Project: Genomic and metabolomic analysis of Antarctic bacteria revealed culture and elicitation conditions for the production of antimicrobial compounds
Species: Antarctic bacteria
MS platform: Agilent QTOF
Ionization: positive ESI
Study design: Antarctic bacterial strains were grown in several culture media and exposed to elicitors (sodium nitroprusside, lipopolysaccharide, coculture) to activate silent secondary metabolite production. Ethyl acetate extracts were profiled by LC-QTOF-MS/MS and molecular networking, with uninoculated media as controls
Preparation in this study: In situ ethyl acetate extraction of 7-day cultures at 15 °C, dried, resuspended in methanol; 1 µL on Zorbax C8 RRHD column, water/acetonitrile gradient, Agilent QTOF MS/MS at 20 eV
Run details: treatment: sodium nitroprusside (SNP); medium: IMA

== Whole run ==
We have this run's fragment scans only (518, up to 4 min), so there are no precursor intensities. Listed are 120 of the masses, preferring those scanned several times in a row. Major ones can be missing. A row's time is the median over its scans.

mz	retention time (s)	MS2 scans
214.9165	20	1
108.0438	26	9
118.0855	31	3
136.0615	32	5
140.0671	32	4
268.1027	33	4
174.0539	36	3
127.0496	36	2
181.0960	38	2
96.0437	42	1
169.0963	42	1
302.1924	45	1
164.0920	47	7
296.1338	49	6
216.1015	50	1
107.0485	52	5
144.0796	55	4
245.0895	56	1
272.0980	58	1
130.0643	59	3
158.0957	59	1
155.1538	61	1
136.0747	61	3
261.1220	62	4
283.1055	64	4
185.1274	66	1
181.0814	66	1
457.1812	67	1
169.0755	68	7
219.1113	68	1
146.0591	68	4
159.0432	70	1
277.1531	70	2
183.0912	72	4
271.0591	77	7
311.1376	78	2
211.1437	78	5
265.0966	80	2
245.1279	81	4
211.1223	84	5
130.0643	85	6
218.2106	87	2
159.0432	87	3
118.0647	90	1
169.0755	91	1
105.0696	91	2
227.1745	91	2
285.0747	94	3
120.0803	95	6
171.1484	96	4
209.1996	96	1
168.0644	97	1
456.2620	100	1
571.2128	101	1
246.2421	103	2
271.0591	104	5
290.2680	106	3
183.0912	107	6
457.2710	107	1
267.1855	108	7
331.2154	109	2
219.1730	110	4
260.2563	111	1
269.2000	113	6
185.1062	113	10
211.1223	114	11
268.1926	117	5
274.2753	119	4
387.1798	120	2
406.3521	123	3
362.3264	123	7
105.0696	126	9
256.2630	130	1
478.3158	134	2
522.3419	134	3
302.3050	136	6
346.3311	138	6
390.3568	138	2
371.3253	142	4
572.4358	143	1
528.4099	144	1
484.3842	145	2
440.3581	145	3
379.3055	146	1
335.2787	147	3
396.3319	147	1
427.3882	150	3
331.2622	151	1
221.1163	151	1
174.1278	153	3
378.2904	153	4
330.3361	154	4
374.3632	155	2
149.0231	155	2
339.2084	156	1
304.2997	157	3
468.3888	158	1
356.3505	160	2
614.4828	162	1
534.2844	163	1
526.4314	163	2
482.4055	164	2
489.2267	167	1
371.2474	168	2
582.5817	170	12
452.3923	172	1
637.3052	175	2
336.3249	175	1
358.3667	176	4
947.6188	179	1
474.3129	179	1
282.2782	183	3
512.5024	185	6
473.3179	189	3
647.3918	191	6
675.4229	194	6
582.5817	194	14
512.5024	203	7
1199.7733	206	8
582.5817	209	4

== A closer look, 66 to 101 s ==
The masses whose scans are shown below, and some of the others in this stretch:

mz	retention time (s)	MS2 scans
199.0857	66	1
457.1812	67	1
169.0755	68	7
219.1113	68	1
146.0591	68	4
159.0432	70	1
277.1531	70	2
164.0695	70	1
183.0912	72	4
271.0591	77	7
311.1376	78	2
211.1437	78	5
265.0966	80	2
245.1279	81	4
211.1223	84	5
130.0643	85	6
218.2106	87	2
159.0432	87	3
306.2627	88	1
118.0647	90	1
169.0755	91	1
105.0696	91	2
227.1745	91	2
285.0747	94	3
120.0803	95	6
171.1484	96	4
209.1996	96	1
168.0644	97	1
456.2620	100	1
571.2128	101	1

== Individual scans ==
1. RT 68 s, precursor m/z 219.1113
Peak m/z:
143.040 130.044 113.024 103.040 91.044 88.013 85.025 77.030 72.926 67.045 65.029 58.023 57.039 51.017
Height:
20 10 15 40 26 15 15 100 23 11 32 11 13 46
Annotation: Tentative composition C10H16N2NaO2+. Another ion of the same compound would help confirm this. Some main peaks are unassigned, so the spectrum may be mixed.

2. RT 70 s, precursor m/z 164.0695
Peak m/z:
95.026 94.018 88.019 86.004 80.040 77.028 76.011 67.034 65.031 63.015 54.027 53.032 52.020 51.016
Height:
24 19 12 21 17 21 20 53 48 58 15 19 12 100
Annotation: Tentative composition C9H10NO2+. A better scan would help confirm this. Some main peaks are unassigned, so the spectrum may be mixed.

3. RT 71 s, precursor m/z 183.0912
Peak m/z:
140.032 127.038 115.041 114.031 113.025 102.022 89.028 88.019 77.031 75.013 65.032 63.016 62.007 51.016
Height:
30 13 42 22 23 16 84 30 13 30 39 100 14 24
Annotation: Tentative composition C12H11N2+. A better scan would help confirm this. Some main peaks are unassigned, so the spectrum may be mixed.

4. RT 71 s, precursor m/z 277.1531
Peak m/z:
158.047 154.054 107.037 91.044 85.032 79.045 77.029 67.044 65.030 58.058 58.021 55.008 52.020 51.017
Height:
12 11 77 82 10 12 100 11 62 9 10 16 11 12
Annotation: The ion is C15H21N2O3+. A better scan would help confirm this. Some main peaks are unassigned, so the spectrum may be mixed.

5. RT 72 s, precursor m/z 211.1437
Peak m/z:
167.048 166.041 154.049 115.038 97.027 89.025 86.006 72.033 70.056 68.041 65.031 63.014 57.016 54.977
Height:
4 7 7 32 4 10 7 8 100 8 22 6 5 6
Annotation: Tentative composition C11H19N2O2+. A better scan would help confirm this. Some main peaks are unassigned, so the spectrum may be mixed.

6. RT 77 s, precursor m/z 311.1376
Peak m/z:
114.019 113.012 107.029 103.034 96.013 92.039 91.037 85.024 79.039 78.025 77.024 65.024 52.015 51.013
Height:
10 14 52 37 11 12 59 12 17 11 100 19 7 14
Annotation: The ion is C18H19N2O3+. A better scan would help confirm this. Some main peaks are unassigned, so the spectrum may be mixed.

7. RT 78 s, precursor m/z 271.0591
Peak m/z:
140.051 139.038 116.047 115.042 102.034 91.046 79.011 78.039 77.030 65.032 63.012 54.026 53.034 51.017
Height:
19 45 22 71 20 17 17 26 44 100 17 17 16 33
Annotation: The ion is C15H11O5+. A better scan would help confirm this. Some main peaks are unassigned, so the spectrum may be mixed.

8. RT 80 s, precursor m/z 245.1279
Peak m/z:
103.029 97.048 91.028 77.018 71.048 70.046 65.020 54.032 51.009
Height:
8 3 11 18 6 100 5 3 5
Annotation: Tentative composition C14H17N2O2+. A better scan would help confirm this. Some main peaks are unassigned, so the spectrum may be mixed.

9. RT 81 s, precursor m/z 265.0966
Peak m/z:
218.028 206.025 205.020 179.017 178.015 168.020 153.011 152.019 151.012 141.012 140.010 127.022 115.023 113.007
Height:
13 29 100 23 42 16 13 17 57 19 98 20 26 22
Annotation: Tentative composition C16H13N2O2+. A better scan would help confirm this. Some main peaks are unassigned, so the spectrum may be mixed.

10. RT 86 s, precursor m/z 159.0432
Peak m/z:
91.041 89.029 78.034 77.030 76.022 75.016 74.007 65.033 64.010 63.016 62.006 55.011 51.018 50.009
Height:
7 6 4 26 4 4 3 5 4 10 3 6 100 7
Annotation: The ion is C10H7O2+. A better scan would help confirm this. Some main peaks are unassigned, so the spectrum may be mixed.

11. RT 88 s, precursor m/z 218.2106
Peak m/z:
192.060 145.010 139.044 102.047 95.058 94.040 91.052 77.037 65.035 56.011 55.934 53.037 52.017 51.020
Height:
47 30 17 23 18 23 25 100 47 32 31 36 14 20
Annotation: Tentative composition C12H28NO2+. A better scan would help confirm this. Some main peaks are unassigned, so the spectrum may be mixed.

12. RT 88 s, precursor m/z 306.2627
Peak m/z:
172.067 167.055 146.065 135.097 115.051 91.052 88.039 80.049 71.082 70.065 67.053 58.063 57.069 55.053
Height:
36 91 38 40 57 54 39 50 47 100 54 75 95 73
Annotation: Tentative composition C16H36NO4+. A better scan would help confirm this. Some main peaks are unassigned, so the spectrum may be mixed.

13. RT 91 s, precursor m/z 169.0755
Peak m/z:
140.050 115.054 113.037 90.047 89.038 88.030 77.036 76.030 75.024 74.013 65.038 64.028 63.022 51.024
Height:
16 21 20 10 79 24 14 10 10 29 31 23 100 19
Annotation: [M+H]+ of C11H8N2; best candidate, uncertain: Norharman, c1ccc2c(c1)[nH]c1cnccc12.
Candidates for C11H8N2 [M+H]+, with the chance of each:
  Norharman, c1ccc2c(c1)[nH]c1cnccc12, p=0.53
  C1=Cc2c[nH]c3cccc(c23)C=N1, p=0.04
  something else, p=0.43
Assigned peaks:
  51.024 C4H3+
  63.022 C5H3+
  65.038 C5H5+
  89.038 C7H5+
  113.037 C9H5+
  115.054 C9H7+
  140.050 C10H6N+

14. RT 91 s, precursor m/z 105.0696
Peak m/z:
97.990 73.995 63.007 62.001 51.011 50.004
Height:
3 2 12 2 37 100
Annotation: Tentative composition C8H9+. Some main peaks are unassigned, so the spectrum may be mixed.

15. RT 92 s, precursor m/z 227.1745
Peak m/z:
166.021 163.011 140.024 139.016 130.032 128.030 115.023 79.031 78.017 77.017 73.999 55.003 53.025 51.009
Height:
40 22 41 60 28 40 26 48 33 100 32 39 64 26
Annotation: Tentative composition C12H23N2O2+. A better scan would help confirm this. Some main peaks are unassigned, so the spectrum may be mixed.

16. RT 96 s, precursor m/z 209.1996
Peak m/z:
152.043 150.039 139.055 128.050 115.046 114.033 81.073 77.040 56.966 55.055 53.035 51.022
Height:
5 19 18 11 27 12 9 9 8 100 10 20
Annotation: The ion is C13H25N2+. A better scan would help confirm this.
Candidates for C13H24N2 [M+H]+, with the chance of each:
  N,N'-dicyclohexylmethanimidamide, C(=NC1CCCCC1)NC1CCCCC1, p=0.13
  something else, p=0.87
Assigned peaks:
  51.022 C4H3+
  55.055 C4H7+
  77.040 C6H5+

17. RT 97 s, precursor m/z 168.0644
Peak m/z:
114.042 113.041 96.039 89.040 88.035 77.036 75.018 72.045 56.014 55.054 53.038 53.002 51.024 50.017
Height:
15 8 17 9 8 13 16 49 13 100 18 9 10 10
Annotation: Likely formula C8H9NO3 ([M+H]+, ion C8H10NO3+).
Assigned peaks:
  51.024 C4H3+
  53.002 C3HO+
  53.038 C4H5+
  55.054 C4H7+
  56.014 C2H2NO+
  72.045 C3H6NO+

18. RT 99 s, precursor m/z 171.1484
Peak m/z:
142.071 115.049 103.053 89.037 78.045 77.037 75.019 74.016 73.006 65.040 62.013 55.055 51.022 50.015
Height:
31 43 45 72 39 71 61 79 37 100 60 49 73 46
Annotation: Likely formula C9H18N2O ([M+H]+, ion C9H19N2O+). A better scan would help confirm this.
Assigned peaks:
  51.022 C4H3+
  55.055 C4H7+
  65.040 C5H5+
  77.037 C6H5+
  89.037 C7H5+

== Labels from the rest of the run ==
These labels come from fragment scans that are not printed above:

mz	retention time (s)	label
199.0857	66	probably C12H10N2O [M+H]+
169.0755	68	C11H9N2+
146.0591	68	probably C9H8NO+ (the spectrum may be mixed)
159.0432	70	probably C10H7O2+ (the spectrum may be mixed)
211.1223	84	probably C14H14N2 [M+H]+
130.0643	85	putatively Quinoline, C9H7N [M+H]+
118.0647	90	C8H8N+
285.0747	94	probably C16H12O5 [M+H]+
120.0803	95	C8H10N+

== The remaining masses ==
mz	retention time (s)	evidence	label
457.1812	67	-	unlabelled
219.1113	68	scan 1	tentatively C10H16N2NaO2+ (the spectrum may be mixed)
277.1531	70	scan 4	probably C15H21N2O3+ (the spectrum may be mixed)
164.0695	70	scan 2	tentatively C9H10NO2+ (the spectrum may be mixed)
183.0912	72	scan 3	tentatively C12H11N2+ (the spectrum may be mixed)
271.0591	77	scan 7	probably C15H11O5+ (the spectrum may be mixed)
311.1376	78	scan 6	probably C18H19N2O3+ (the spectrum may be mixed)
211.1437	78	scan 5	tentatively C11H19N2O2+ (the spectrum may be mixed)
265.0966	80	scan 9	tentatively C16H13N2O2+ (the spectrum may be mixed)
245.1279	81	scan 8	tentatively C14H17N2O2+ (the spectrum may be mixed)
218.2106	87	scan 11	tentatively C12H28NO2+ (the spectrum may be mixed)
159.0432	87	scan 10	probably C10H7O2+ (the spectrum may be mixed)
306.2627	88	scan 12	tentatively C16H36NO4+ (the spectrum may be mixed)
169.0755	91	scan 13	tentatively Norharman, C11H8N2 [M+H]+
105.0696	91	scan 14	tentatively C8H9+ (the spectrum may be mixed)
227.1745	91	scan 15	tentatively C12H23N2O2+ (the spectrum may be mixed)
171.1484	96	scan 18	probably C9H18N2O [M+H]+
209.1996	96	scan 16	probably C13H25N2+
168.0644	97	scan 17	probably C8H9NO3 [M+H]+
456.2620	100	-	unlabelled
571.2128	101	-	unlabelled